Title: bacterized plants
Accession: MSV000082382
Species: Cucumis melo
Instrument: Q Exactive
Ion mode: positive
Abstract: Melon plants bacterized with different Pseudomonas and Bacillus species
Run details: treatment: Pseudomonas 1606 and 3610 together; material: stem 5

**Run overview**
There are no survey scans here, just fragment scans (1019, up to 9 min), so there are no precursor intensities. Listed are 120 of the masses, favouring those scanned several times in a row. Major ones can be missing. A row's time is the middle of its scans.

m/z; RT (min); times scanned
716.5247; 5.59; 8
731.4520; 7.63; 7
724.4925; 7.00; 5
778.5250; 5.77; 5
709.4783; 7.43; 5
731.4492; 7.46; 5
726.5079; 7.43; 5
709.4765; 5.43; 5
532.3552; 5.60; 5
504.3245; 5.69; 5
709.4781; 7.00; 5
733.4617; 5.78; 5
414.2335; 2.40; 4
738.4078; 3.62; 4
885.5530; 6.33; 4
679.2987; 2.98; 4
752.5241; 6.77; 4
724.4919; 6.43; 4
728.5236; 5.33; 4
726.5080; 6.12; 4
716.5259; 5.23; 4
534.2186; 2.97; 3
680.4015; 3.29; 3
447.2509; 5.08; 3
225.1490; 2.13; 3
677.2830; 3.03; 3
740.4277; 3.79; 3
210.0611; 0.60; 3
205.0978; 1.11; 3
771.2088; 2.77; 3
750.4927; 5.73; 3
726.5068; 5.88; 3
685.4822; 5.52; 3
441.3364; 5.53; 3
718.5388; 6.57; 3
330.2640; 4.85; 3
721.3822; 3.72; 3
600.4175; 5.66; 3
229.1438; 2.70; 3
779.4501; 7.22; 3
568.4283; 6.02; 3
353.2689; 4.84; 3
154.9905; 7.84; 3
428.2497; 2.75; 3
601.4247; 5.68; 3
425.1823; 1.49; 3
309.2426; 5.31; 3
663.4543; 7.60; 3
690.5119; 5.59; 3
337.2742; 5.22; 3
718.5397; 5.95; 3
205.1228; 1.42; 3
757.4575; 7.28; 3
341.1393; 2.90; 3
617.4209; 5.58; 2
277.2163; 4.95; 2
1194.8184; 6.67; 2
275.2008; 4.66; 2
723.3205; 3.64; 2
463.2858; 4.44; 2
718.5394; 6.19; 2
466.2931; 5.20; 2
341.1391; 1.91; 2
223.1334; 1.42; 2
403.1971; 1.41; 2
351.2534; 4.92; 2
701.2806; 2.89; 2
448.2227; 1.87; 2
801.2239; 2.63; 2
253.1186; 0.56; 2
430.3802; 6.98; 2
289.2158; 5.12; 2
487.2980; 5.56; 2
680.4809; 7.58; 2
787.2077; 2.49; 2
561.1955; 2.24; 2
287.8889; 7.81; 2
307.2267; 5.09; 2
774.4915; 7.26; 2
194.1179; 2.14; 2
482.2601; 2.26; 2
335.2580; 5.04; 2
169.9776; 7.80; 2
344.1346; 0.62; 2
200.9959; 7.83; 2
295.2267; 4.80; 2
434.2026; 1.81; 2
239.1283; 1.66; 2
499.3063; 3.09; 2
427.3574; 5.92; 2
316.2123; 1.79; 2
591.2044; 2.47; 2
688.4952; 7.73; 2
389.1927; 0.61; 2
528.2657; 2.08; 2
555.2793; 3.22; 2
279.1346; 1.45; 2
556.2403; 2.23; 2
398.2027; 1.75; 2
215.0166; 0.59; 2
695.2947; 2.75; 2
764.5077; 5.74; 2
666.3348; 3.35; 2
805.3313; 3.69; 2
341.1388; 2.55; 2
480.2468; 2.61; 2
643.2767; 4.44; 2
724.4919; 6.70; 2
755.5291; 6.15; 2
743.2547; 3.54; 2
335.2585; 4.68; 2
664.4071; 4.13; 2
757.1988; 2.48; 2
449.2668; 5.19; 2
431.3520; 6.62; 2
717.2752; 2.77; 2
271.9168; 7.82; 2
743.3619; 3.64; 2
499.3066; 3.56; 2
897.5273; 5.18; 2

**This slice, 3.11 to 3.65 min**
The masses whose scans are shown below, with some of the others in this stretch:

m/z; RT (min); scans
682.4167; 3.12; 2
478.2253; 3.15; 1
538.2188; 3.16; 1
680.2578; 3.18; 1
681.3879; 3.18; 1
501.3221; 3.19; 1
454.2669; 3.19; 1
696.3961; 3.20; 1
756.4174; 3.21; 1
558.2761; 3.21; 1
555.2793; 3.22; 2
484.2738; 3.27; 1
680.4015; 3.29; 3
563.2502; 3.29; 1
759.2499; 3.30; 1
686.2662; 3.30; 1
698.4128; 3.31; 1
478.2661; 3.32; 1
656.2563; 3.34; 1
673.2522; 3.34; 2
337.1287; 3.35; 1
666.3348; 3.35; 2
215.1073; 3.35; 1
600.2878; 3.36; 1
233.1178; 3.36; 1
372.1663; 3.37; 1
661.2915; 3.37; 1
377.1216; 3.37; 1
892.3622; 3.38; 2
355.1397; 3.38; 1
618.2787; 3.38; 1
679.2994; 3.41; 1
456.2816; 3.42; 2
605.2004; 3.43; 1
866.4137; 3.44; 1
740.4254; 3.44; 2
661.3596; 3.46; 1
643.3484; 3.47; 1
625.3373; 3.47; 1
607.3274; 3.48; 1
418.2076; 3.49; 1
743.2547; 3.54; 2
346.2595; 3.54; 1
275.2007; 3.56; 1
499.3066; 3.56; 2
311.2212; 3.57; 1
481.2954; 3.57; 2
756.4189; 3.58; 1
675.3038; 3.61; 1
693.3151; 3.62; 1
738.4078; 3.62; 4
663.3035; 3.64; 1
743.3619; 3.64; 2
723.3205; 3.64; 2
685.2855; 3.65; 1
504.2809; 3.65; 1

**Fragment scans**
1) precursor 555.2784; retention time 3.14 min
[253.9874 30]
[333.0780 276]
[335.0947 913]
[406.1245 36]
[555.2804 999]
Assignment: The ion is C26H44NaO11+.
Fragment ions:
  555.2804 = C26H44NaO11+ precursor
  335.0947 = C11H20NaO10+
  333.0780 = C11H18NaO10+

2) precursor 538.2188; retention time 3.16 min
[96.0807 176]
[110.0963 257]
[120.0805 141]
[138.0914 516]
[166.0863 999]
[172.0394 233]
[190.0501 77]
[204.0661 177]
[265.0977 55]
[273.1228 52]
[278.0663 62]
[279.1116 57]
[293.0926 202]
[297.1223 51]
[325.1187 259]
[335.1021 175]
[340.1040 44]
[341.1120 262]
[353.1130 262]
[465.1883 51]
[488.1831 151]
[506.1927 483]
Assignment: Ion C28H32N3O8+, likely [M+H]+ of C28H31N3O8; structure open.
Fragment ions:
  506.1927 = C27H28N3O7+ (CH4O lost)
  488.1831 = C27H26N3O6+
  353.1130 = C19H17N2O5+
  341.1120 = C18H17N2O5+
  340.1040 = C15H18NO8+
  335.1021 = C19H15N2O4+
  325.1187 = C18H17N2O4+
  297.1223 = C17H17N2O3+
  293.0926 = C17H13N2O3+
  278.0663 = C13H12NO6+
  273.1228 = C15H17N2O3+
  265.0977 = C16H13N2O2+
  204.0661 = C11H10NO3+
  190.0501 = C10H8NO3+
  172.0394 = C10H6NO2+
  166.0863 = C9H12NO2+
  138.0914 = C8H12NO+
  120.0805 = C8H10N+
  110.0963 = C7H12N+
  96.0807 = C6H10N+

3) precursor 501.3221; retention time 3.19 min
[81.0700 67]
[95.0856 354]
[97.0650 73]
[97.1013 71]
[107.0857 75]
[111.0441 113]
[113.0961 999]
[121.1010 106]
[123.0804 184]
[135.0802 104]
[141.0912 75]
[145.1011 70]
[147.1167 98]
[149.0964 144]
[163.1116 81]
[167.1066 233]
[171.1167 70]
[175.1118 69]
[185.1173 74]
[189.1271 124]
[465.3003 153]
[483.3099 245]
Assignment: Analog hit: Cucurbitacin IIb | CC(C)(O)CCC(=O)C(C)(O)C1C(O)CC2(C)C3CC=C4C(CC(O)C(O)C4(C)C)C3(C)C(=O)CC12C | [M+H-H2O]+ | delta -2.0157 | -H2. Ion formula C30H45O6+. The link is tentative.
Fragment ions:
  483.3099 = C30H43O5+ (H2O lost)
  465.3003 = C30H41O4+ (2 H2O lost)
  189.1271 = C13H17O+
  185.1173 = C10H17O3+
  175.1118 = C12H15O+
  171.1167 = C13H15+
  167.1066 = C10H15O2+
  163.1116 = C11H15O+
  149.0964 = C10H13O+
  141.0912 = C8H13O2+
  135.0802 = C9H11O+
  123.0804 = C8H11O+
  121.1010 = C9H13+
  113.0961 = C7H13O+
  111.0441 = C6H7O2+
  107.0857 = C8H11+
  97.0650 = C6H9O+
  95.0856 = C7H11+

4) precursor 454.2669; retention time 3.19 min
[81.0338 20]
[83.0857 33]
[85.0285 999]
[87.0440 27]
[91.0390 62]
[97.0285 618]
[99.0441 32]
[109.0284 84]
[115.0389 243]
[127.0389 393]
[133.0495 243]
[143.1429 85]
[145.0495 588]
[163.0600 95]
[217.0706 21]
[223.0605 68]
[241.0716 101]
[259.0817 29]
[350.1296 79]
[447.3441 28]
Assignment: Ion C20H40NO10+, likely [M+NH4]+ of C20H36O10; structure open.
Fragment ions:
  241.0716 = C11H13O6+
  223.0605 = C11H11O5+
  163.0600 = C6H11O5+
  145.0495 = C6H9O4+
  143.1429 = C9H19O+
  133.0495 = C5H9O4+
  127.0389 = C6H7O3+
  115.0389 = C5H7O3+
  109.0284 = C6H5O2+
  97.0285 = C5H5O2+
  91.0390 = C3H7O3+
  85.0285 = C4H5O2+

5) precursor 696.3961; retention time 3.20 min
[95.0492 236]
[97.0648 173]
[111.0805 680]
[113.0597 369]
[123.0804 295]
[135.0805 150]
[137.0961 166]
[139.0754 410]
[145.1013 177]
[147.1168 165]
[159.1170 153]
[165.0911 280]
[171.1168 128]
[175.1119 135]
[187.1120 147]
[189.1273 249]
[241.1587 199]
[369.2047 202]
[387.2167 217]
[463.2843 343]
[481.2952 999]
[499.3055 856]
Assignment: Formula C36H54O12, ion [M+NH4]+. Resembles arvenin III (CC(C)(O)C=CC(=O)C(C)(O)C1C(O)CC2(C)C3CC=C4C(CC(OC5OC(CO)C(O)C(O)C5O)C(=O)C4(C)C)C3(C)C(=O)CC12C) but not peak for peak; possibly an isomer. Compound class: Steroids and steroid derivatives.
Fragment ions:
  499.3055 = C30H43O6+
  387.2167 = C23H31O5+
  369.2047 = C23H29O4+
  241.1587 = C17H21O+
  189.1273 = C13H17O+
  187.1120 = C13H15O+
  175.1119 = C12H15O+
  171.1168 = C13H15+
  159.1170 = C12H15+
  147.1168 = C11H15+
  145.1013 = C11H13+
  139.0754 = C8H11O2+
  137.0961 = C9H13O+
  135.0805 = C9H11O+
  123.0804 = C8H11O+
  113.0597 = C6H9O2+
  111.0805 = C7H11O+
  97.0648 = C6H9O+
  95.0492 = C6H7O+

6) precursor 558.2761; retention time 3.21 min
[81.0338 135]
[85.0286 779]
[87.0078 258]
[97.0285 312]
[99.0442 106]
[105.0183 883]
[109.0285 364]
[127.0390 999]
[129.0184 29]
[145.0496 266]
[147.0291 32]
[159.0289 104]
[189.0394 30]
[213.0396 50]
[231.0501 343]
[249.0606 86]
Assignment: Ion C23H44NO14+, likely [M+NH4]+ of C23H40O14; structure open.
Fragment ions:
  249.0606 = C9H13O8+
  231.0501 = C9H11O7+
  213.0396 = C9H9O6+
  159.0289 = C6H7O5+
  145.0496 = C6H9O4+
  127.0390 = C6H7O3+
  109.0285 = C6H5O2+
  105.0183 = C3H5O4+
  99.0442 = C5H7O2+
  97.0285 = C5H5O2+
  87.0078 = C3H3O3+
  85.0286 = C4H5O2+
  81.0338 = C5H5O+

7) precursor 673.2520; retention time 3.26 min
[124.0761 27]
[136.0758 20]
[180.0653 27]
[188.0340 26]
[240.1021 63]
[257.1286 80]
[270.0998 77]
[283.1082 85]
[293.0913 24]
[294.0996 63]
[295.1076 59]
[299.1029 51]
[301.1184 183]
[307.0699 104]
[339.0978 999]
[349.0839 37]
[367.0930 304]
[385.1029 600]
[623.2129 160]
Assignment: Ion C35H37N4O10+, likely [M+H]+ of C35H36N4O10; structure open. Class: Tetrapyrroles and derivatives.
Fragment ions:
  623.2129 = C34H31N4O8+
  385.1029 = C19H17N2O7+
  367.0930 = C19H15N2O6+
  339.0978 = C18H15N2O5+
  307.0699 = C14H13NO7+•
  301.1184 = C16H17N2O4+
  299.1029 = C16H15N2O4+
  295.1076 = C17H15N2O3+
  283.1082 = C16H15N2O3+
  257.1286 = C15H17N2O2+
  240.1021 = C15H14NO2+

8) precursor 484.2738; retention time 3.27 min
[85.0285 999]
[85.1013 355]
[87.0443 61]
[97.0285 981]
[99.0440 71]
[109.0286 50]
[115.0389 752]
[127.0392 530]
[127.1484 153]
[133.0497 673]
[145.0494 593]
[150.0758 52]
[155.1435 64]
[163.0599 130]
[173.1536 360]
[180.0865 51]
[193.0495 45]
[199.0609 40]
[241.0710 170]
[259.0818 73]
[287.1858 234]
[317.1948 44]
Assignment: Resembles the [M+NH4]+ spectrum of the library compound (CC1(C)C2CCC(COC3OC(COC4OCC(O)(CO)C4O)C(O)C(O)C3O)C1C2, m/z 466.2647); the precursor differs by +H2O. Ion formula C21H42NO11+. The formula is firmer than the structure.
Fragment ions:
  317.1948 = C16H29O6+
  287.1858 = C15H27O5+
  259.0818 = C11H15O7+
  241.0710 = C11H13O6+
  193.0495 = C10H9O4+
  163.0599 = C6H11O5+
  155.1435 = C10H19O+
  150.0758 = C5H12NO4+
  145.0494 = C6H9O4+
  133.0497 = C5H9O4+
  127.0392 = C6H7O3+
  115.0389 = C5H7O3+
  109.0286 = C6H5O2+
  99.0440 = C5H7O2+
  97.0285 = C5H5O2+
  87.0443 = C4H7O2+
  85.0285 = C4H5O2+

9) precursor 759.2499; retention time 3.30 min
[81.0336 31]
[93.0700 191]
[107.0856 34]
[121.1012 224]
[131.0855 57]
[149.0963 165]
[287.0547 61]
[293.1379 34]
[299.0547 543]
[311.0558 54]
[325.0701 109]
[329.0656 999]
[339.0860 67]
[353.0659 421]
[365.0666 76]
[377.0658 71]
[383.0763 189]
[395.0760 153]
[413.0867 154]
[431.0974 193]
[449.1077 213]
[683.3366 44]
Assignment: Ion C37H43O17+, likely [M+H]+ of C37H42O17; structure open. Class: Flavonoids.
Fragment ions:
  449.1077 = C21H21O11+
  431.0974 = C21H19O10+
  413.0867 = C21H17O9+
  395.0760 = C21H15O8+
  383.0763 = C20H15O8+
  377.0658 = C21H13O7+
  365.0666 = C20H13O7+
  353.0659 = C19H13O7+
  339.0860 = C19H15O6+
  329.0656 = C17H13O7+
  325.0701 = C18H13O6+
  311.0558 = C17H11O6+
  299.0547 = C16H11O6+
  287.0547 = C15H11O6+
  149.0963 = C10H13O+
  131.0855 = C10H11+
  121.1012 = C9H13+
  93.0700 = C7H9+

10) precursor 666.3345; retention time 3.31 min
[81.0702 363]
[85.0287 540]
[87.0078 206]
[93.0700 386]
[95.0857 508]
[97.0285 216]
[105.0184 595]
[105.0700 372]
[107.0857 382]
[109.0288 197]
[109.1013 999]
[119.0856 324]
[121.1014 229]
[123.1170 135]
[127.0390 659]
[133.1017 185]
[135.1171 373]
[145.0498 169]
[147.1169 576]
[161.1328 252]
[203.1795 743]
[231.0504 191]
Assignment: Ion C30H52NO15+, likely [M+NH4]+ of C30H48O15; structure open.
Fragment ions:
  231.0504 = C9H11O7+
  203.1795 = C15H23+
  161.1328 = C12H17+
  147.1169 = C11H15+
  145.0498 = C6H9O4+
  135.1171 = C10H15+
  133.1017 = C10H13+
  127.0390 = C6H7O3+
  123.1170 = C9H15+
  121.1014 = C9H13+
  119.0856 = C9H11+
  109.1013 = C8H13+
  109.0288 = C6H5O2+
  107.0857 = C8H11+
  105.0700 = C8H9+
  105.0184 = C3H5O4+
  97.0285 = C5H5O2+
  95.0857 = C7H11+
  93.0700 = C7H9+
  87.0078 = C3H3O3+
  85.0287 = C4H5O2+
  81.0702 = C6H9+

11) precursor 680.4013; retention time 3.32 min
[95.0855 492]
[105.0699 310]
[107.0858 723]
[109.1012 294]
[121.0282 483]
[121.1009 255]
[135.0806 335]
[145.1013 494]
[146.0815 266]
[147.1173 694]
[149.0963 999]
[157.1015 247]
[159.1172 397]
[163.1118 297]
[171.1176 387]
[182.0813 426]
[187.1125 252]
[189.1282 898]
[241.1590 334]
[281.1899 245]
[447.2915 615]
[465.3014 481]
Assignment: Best ion formula, uncertain: C36H58NO11+. Class: Steroids and steroid derivatives.
Fragment ions:
  281.1899 = C20H25O+
  241.1590 = C17H21O+
  189.1282 = C13H17O+
  187.1125 = C13H15O+
  182.0813 = C9H12NO3+
  171.1176 = C13H15+
  163.1118 = C11H15O+
  159.1172 = C12H15+
  157.1015 = C12H13+
  149.0963 = C10H13O+
  147.1173 = C11H15+
  145.1013 = C11H13+
  135.0806 = C9H11O+
  121.1009 = C9H13+
  121.0282 = C7H5O2+
  109.1012 = C8H13+
  107.0858 = C8H11+
  105.0699 = C8H9+
  95.0855 = C7H11+

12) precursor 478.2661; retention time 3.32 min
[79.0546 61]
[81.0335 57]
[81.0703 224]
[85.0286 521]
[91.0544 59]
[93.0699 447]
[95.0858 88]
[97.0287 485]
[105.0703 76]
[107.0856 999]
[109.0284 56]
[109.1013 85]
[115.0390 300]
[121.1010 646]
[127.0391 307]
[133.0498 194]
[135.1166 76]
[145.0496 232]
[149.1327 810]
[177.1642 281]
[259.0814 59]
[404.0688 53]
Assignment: Ion C22H40NO10+, likely [M+NH4]+ of C22H36O10; structure open.
Fragment ions:
  259.0814 = C11H15O7+
  177.1642 = C13H21+
  149.1327 = C11H17+
  145.0496 = C6H9O4+
  135.1166 = C10H15+
  133.0498 = C5H9O4+
  127.0391 = C6H7O3+
  121.1010 = C9H13+
  115.0390 = C5H7O3+
  109.1013 = C8H13+
  109.0284 = C6H5O2+
  107.0856 = C8H11+
  105.0703 = C8H9+
  97.0287 = C5H5O2+
  95.0858 = C7H11+
  93.0699 = C7H9+
  91.0544 = C7H7+
  85.0286 = C4H5O2+
  81.0703 = C6H9+
  81.0335 = C5H5O+
  79.0546 = C6H7+

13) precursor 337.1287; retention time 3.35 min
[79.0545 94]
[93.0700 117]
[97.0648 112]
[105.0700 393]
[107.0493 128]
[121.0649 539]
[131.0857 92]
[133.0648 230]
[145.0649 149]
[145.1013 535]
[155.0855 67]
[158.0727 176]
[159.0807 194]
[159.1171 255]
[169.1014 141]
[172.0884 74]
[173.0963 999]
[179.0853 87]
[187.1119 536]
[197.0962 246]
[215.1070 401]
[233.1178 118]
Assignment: The ion is C17H21O7+.
Fragment ions:
  233.1178 = C14H17O3+
  215.1070 = C14H15O2+
  197.0962 = C14H13O+
  187.1119 = C13H15O+
  179.0853 = C14H11+
  173.0963 = C12H13O+
  169.1014 = C13H13+
  159.1171 = C12H15+
  159.0807 = C11H11O+
  158.0727 = C11H10O+•
  155.0855 = C12H11+
  145.1013 = C11H13+
  145.0649 = C10H9O+
  133.0648 = C9H9O+
  131.0857 = C10H11+
  121.0649 = C8H9O+
  107.0493 = C7H7O+
  105.0700 = C8H9+
  97.0648 = C6H9O+
  93.0700 = C7H9+
  79.0545 = C6H7+

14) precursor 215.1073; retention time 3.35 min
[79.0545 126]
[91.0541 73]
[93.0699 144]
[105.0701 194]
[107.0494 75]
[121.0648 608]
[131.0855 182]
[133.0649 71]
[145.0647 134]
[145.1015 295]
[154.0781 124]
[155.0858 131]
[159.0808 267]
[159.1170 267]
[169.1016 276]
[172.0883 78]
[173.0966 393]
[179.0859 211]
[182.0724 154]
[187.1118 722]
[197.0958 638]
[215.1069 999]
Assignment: The ion is C14H15O2+.
Fragment ions:
  215.1069 = C14H15O2+ precursor
  197.0958 = C14H13O+ (H2O lost)
  187.1118 = C13H15O+ (CO lost)
  182.0724 = C13H10O+•
  179.0859 = C14H11+ (2 H2O lost)
  173.0966 = C12H13O+ (C2H2O lost)
  172.0883 = C12H12O+•
  169.1016 = C13H13+ (CH2O2 lost)
  159.1170 = C12H15+ (C2O2 lost)
  159.0808 = C11H11O+ (C3H4O lost)
  155.0858 = C12H11+ (C2H4O2 lost)
  154.0781 = C12H10+•
  145.1015 = C11H13+ (C3H2O2 lost)
  145.0647 = C10H9O+ (C4H6O lost)
  133.0649 = C9H9O+ (C5H6O lost)
  131.0855 = C10H11+ (C4H4O2 lost)
  121.0648 = C8H9O+ (C6H6O lost)
  107.0494 = C7H7O+
  105.0701 = C8H9+
  93.0699 = C7H9+
  91.0541 = C7H7+
  79.0545 = C6H7+

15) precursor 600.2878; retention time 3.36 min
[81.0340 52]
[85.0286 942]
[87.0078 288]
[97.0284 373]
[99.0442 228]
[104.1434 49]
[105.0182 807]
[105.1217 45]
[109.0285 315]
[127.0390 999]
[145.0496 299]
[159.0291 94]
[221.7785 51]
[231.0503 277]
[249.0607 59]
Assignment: Ion C25H46NO15+, likely [M+NH4]+ of C25H42O15; structure open.
Fragment ions:
  249.0607 = C9H13O8+
  231.0503 = C9H11O7+
  159.0291 = C6H7O5+
  145.0496 = C6H9O4+
  127.0390 = C6H7O3+
  109.0285 = C6H5O2+
  105.0182 = C3H5O4+
  99.0442 = C5H7O2+
  97.0284 = C5H5O2+
  87.0078 = C3H3O3+
  85.0286 = C4H5O2+
  81.0340 = C5H5O+

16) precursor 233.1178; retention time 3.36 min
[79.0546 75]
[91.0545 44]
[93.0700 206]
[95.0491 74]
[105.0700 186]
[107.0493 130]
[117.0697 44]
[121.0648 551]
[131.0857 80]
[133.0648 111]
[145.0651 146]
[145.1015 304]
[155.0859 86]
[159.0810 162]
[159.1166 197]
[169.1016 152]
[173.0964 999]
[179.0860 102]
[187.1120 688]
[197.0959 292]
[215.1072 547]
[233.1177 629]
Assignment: The ion is C14H17O3+.
Fragment ions:
  233.1177 = C14H17O3+ precursor
  215.1072 = C14H15O2+ (H2O lost)
  197.0959 = C14H13O+ (2 H2O lost)
  187.1120 = C13H15O+ (CH2O2 lost)
  179.0860 = C14H11+ (3 H2O lost)
  173.0964 = C12H13O+ (C2H4O2 lost)
  169.1016 = C13H13+ (CH2O2 + H2O lost)
  159.1166 = C12H15+ (C2H2O3 lost)
  159.0810 = C11H11O+ (C3H6O2 lost)
  155.0859 = C12H11+ (C2H6O3 lost)
  145.1015 = C11H13+ (C3H4O3 lost)
  145.0651 = C10H9O+ (C4H8O2 lost)
  133.0648 = C9H9O+
  131.0857 = C10H11+
  121.0648 = C8H9O+
  117.0697 = C9H9+
  107.0493 = C7H7O+
  105.0700 = C8H9+
  95.0491 = C6H7O+
  93.0700 = C7H9+
  91.0545 = C7H7+
  79.0546 = C6H7+

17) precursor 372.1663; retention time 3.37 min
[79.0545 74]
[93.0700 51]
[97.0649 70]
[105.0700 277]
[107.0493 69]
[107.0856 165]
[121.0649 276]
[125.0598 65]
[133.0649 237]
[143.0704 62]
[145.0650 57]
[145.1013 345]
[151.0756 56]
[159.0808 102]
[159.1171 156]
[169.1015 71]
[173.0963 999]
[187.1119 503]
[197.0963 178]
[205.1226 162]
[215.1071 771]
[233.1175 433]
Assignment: Ion C17H26NO8+, likely [M+NH4]+ of C17H22O8; structure open.
Fragment ions:
  233.1175 = C14H17O3+
  215.1071 = C14H15O2+
  205.1226 = C13H17O2+
  197.0963 = C14H13O+
  187.1119 = C13H15O+
  173.0963 = C12H13O+
  169.1015 = C13H13+
  159.1171 = C12H15+
  159.0808 = C11H11O+
  151.0756 = C9H11O2+
  145.1013 = C11H13+
  145.0650 = C10H9O+
  143.0704 = C7H11O3+
  133.0649 = C9H9O+
  125.0598 = C7H9O2+
  121.0649 = C8H9O+
  107.0856 = C8H11+
  107.0493 = C7H7O+
  105.0700 = C8H9+
  97.0649 = C6H9O+
  93.0700 = C7H9+
  79.0545 = C6H7+

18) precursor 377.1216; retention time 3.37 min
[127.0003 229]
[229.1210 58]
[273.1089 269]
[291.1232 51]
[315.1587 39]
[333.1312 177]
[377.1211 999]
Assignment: Comes out with scan 17, and together they fit one molecule, C17H22O8, as [M+NH4]+ there and [M+Na]+ here. That would make the ion C17H22NaO8+.
Fragment ions:
  377.1211 = C17H22NaO8+ precursor
  333.1312 = C16H22NaO6+ (CO2 lost)
  291.1232 = C16H19O5+ (CH3NaO3 lost)
  273.1089 = C14H18NaO4+
  229.1210 = C13H18NaO2+
  127.0003 = C3H4NaO4+

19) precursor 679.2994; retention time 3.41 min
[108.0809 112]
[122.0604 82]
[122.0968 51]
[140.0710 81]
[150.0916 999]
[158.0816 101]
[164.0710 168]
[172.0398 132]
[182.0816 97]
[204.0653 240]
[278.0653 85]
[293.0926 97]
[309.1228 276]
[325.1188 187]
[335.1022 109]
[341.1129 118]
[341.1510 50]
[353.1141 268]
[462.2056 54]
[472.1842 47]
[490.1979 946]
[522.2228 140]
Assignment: Ion C35H43N4O10+, likely [M+H]+ of C35H42N4O10; structure open. Class: Tetrapyrroles and derivatives.
Possible structures for C35H42N4O10 [M+H]+ (probability):
  Hv-NCC-1, COC(=O)C1C(=O)c2c([nH]c(Cc3[nH]c(C=O)c(C)c3CCO)c2C)C1c1[nH]c(CC2NC(=O)C(C(O)CO)=C2C)c(C)c1CCC(=O)O 0.20
  none of these 0.80
Fragment ions:
  522.2228 = C28H32N3O7+
  490.1979 = C27H28N3O6+
  353.1141 = C19H17N2O5+
  341.1510 = C19H21N2O4+
  341.1129 = C18H17N2O5+
  335.1022 = C19H15N2O4+
  325.1188 = C18H17N2O4+
  309.1228 = C18H17N2O3+
  293.0926 = C17H13N2O3+
  278.0653 = C13H12NO6+
  204.0653 = C11H10NO3+
  182.0816 = C9H12NO3+
  172.0398 = C10H6NO2+
  164.0710 = C9H10NO2+
  158.0816 = C7H12NO3+
  150.0916 = C9H12NO+
  140.0710 = C7H10NO2+
  122.0968 = C8H12N+
  122.0604 = C7H8NO+
  108.0809 = C7H10N+

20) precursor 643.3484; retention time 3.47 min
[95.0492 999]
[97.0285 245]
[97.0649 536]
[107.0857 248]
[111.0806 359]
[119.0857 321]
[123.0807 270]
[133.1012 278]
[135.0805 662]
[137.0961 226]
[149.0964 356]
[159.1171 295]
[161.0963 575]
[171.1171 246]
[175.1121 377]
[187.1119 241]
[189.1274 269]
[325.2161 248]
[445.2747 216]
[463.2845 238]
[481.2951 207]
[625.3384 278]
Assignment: The ion is C36H51O10+. Class: Steroids and steroid derivatives.
Fragment ions:
  625.3384 = C36H49O9+ (H2O lost)
  481.2951 = C30H41O5+
  463.2845 = C30H39O4+
  445.2747 = C30H37O3+
  325.2161 = C22H29O2+
  189.1274 = C13H17O+
  187.1119 = C13H15O+
  175.1121 = C12H15O+
  171.1171 = C13H15+
  161.0963 = C11H13O+
  159.1171 = C12H15+
  149.0964 = C10H13O+
  137.0961 = C9H13O+
  135.0805 = C9H11O+
  133.1012 = C10H13+
  123.0807 = C8H11O+
  119.0857 = C9H11+
  111.0806 = C7H11O+
  107.0857 = C8H11+
  97.0649 = C6H9O+
  97.0285 = C5H5O2+
  95.0492 = C6H7O+

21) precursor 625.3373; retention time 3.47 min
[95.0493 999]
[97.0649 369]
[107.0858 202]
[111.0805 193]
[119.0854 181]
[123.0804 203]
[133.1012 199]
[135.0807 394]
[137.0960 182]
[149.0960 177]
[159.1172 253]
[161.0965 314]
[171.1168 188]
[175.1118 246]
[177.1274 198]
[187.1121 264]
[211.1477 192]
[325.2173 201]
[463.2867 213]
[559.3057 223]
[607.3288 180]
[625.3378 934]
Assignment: The ion is C36H49O9+.
Fragment ions:
  625.3378 = C36H49O9+ precursor
  607.3288 = C36H47O8+ (H2O lost)
  559.3057 = C35H43O6+
  463.2867 = C30H39O4+
  325.2173 = C22H29O2+
  211.1477 = C16H19+
  187.1121 = C13H15O+
  177.1274 = C12H17O+
  175.1118 = C12H15O+
  171.1168 = C13H15+
  161.0965 = C11H13O+
  159.1172 = C12H15+
  149.0960 = C10H13O+
  137.0960 = C9H13O+
  135.0807 = C9H11O+
  133.1012 = C10H13+
  123.0804 = C8H11O+
  119.0854 = C9H11+
  111.0805 = C7H11O+
  107.0858 = C8H11+
  97.0649 = C6H9O+
  95.0493 = C6H7O+

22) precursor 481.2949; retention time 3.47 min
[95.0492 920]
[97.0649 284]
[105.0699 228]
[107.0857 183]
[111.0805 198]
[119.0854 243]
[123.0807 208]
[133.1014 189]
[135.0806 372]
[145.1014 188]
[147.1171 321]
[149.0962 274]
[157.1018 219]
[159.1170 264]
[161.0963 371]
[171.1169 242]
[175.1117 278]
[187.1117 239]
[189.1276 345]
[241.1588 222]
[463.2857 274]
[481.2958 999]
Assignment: The ion is C30H41O5+. Possibly formed in the source.
Fragment ions:
  481.2958 = C30H41O5+ precursor
  463.2857 = C30H39O4+ (H2O lost)
  241.1588 = C17H21O+
  189.1276 = C13H17O+
  187.1117 = C13H15O+
  175.1117 = C12H15O+
  171.1169 = C13H15+
  161.0963 = C11H13O+
  159.1170 = C12H15+
  157.1018 = C12H13+
  149.0962 = C10H13O+
  147.1171 = C11H15+
  145.1014 = C11H13+
  135.0806 = C9H11O+
  133.1014 = C10H13+
  123.0807 = C8H11O+
  119.0854 = C9H11+
  111.0805 = C7H11O+
  107.0857 = C8H11+
  105.0699 = C8H9+
  97.0649 = C6H9O+
  95.0492 = C6H7O+

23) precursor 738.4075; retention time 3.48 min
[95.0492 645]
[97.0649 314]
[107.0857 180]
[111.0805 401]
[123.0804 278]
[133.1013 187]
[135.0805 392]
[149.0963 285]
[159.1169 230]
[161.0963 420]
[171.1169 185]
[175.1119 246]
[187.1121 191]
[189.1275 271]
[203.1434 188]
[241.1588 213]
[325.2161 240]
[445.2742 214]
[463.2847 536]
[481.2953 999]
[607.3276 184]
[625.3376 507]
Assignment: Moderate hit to Cucurbitacin B 2-O-beta-D-glucoside, CC(C)(C=CC(=O)C(C)(O)C1C(O)CC2(C)C3CC=C4C(CC(OC5OC(CO)C(O)C(O)C5O)C(=O)C4(C)C)C3(C)C(=O)CC12C)OC(C)=O; C38H56O13 as [M+NH4]+. The formula is firmer than the structure. Compound class: Lipids and lipid-like molecules > Steroids and steroid derivatives.
Fragment ions:
  481.2953 = C30H41O5+
  325.2161 = C22H29O2+
  241.1588 = C17H21O+
  203.1434 = C14H19O+
  189.1275 = C13H17O+
  187.1121 = C13H15O+
  175.1119 = C12H15O+
  171.1169 = C13H15+
  161.0963 = C11H13O+
  159.1169 = C12H15+
  149.0963 = C10H13O+
  135.0805 = C9H11O+
  133.1013 = C10H13+
  123.0804 = C8H11O+
  111.0805 = C7H11O+
  107.0857 = C8H11+
  97.0649 = C6H9O+
  95.0492 = C6H7O+

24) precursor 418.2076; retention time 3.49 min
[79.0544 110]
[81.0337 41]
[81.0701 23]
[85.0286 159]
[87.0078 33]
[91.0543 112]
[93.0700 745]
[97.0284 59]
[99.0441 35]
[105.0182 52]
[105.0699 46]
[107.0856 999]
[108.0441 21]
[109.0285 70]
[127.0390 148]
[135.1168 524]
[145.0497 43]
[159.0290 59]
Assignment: Ion C19H32NO9+, likely [M+NH4]+ of C19H28O9; structure open. Class: Prenol lipids.
Fragment ions:
  159.0290 = C6H7O5+
  145.0497 = C6H9O4+
  135.1168 = C10H15+
  127.0390 = C6H7O3+
  109.0285 = C6H5O2+
  107.0856 = C8H11+
  105.0699 = C8H9+
  105.0182 = C3H5O4+
  97.0284 = C5H5O2+
  93.0700 = C7H9+
  91.0543 = C7H7+
  85.0286 = C4H5O2+
  81.0337 = C5H5O+
  79.0544 = C6H7+

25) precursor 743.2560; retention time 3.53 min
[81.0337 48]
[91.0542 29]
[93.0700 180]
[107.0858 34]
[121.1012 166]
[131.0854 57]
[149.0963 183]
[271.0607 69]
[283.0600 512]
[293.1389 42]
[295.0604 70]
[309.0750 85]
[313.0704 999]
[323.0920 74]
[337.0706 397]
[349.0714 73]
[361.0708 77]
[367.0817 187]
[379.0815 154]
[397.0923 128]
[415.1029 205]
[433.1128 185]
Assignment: Ion C37H43O16+, likely [M+H]+ of C37H42O16; structure open.
Fragment ions:
  433.1128 = C21H21O10+
  415.1029 = C21H19O9+
  397.0923 = C21H17O8+
  379.0815 = C21H15O7+
  367.0817 = C20H15O7+
  361.0708 = C21H13O6+
  349.0714 = C20H13O6+
  337.0706 = C19H13O6+
  323.0920 = C19H15O5+
  313.0704 = C17H13O6+
  309.0750 = C18H13O5+
  295.0604 = C17H11O5+
  293.1389 = C16H21O5+
  283.0600 = C16H11O5+
  271.0607 = C15H11O5+
  149.0963 = C10H13O+
  131.0854 = C10H11+
  121.1012 = C9H13+
  93.0700 = C7H9+
  81.0337 = C5H5O+

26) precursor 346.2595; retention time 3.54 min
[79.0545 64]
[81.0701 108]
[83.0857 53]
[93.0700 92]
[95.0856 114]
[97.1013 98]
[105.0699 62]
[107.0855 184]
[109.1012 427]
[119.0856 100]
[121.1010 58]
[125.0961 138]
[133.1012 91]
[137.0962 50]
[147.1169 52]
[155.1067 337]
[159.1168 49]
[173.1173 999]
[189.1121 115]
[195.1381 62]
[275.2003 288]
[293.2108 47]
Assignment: Ion C18H36NO5+, likely [M+NH4]+ of C18H32O5; structure open. Class: Fatty Acyls.
Fragment ions:
  293.2108 = C18H29O3+ (2 H2O + NH3 lost)
  275.2003 = C18H27O2+
  189.1121 = C9H17O4+
  173.1173 = C9H17O3+
  159.1168 = C12H15+
  155.1067 = C9H15O2+
  147.1169 = C11H15+
  137.0962 = C9H13O+
  133.1012 = C10H13+
  125.0961 = C8H13O+
  121.1010 = C9H13+
  119.0856 = C9H11+
  109.1012 = C8H13+
  107.0855 = C8H11+
  105.0699 = C8H9+
  97.1013 = C7H13+
  95.0856 = C7H11+
  93.0700 = C7H9+
  83.0857 = C6H11+
  81.0701 = C6H9+
  79.0545 = C6H7+

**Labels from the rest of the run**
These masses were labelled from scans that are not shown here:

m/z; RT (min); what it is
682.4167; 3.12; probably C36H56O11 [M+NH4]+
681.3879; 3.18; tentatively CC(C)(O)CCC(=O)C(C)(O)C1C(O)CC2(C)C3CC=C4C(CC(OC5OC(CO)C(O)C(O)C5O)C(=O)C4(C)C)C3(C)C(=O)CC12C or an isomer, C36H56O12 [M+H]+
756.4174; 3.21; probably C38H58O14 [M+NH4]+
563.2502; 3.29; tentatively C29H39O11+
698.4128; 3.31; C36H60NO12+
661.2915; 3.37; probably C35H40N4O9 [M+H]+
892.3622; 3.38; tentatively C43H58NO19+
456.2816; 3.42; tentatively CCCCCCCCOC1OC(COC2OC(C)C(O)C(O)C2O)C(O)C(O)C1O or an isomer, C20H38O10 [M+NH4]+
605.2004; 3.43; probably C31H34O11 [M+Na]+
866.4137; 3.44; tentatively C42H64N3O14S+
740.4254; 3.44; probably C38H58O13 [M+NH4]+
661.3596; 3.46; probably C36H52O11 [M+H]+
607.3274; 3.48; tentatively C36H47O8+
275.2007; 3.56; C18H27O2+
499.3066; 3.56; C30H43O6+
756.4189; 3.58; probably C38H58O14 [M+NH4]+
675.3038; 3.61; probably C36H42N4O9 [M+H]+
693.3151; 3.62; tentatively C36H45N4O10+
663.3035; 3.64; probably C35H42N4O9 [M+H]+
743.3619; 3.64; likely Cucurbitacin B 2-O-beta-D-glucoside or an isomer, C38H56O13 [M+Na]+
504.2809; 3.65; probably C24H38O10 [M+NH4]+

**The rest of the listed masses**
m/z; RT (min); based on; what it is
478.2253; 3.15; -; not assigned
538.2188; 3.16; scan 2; probably C28H31N3O8 [M+H]+
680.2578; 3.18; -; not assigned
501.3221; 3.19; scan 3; C30H45O6+
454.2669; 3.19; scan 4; probably C20H36O10 [M+NH4]+
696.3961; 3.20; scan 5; tentatively arvenin III or an isomer, C36H54O12 [M+NH4]+
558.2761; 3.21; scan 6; probably C23H40O14 [M+NH4]+
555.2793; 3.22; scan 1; C26H44NaO11+
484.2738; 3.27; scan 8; C21H42NO11+
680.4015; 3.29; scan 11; tentatively C36H58NO11+
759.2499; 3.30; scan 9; probably C37H42O17 [M+H]+
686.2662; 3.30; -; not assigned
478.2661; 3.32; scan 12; probably C22H36O10 [M+NH4]+
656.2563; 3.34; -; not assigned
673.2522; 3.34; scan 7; probably C35H36N4O10 [M+H]+
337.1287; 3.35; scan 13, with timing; probably [M+H-H2O]+ of the molecule that gives 372.1663 (C17H22O8)
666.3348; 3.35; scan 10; probably C30H48O15 [M+NH4]+
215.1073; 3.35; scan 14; C14H15O2+
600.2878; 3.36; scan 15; probably C25H42O15 [M+NH4]+
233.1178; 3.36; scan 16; C14H17O3+
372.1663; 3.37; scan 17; probably C17H22O8 [M+NH4]+
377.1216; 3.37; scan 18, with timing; probably [M+Na]+ of the molecule that gives 372.1663 (C17H22O8)
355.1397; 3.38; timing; probably [M+H]+ of the molecule that gives 372.1663 (C17H22O8)
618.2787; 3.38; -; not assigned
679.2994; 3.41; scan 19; probably C35H42N4O10 [M+H]+
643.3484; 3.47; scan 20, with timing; probably [M+H-H2O]+ of the molecule that gives 661.3596 (C36H52O11)
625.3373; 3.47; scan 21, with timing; probably [M+H-2H2O]+ of the molecule that gives 661.3596 (C36H52O11)
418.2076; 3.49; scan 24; probably C19H28O9 [M+NH4]+
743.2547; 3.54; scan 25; probably C37H42O16 [M+H]+
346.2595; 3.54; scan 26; probably C18H32O5 [M+NH4]+
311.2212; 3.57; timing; probably [M+H-H2O]+ of the molecule that gives 346.2595 (C18H32O5)
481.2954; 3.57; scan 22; C30H41O5+
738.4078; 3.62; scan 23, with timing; probably [M+NH4]+ of the molecule that gives 743.3619 (likely Cucurbitacin B 2-O-beta-D-glucoside or an isomer)
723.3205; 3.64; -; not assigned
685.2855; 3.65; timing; probably [M+Na]+ of the molecule that gives 663.3035 (C35H42N4O9)

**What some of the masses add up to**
- At 3.37 min, 4 masses probably come from one molecule, C17H22O8: 372.1663 [M+NH4]+, 355.1397 [M+H]+, 377.1216 [M+Na]+ and 337.1287 [M+H-H2O]+.
- At 3.46 min, 3 masses probably come from one molecule, C36H52O11: 661.3596 [M+H]+, 643.3484 [M+H-H2O]+ and 625.3373 [M+H-2H2O]+.
- At 3.54 min, 2 masses probably come from one molecule, C18H32O5: 346.2595 [M+NH4]+ and 311.2212 [M+H-H2O]+.
- At 3.64 min, 2 masses probably come from one molecule, C35H42N4O9: 663.3035 [M+H]+ and 685.2855 [M+Na]+.
- At 3.64 min, 2 masses probably come from one molecule, likely Cucurbitacin B 2-O-beta-D-glucoside or an isomer (C38H56O13): 743.3619 [M+Na]+ and 738.4078 [M+NH4]+.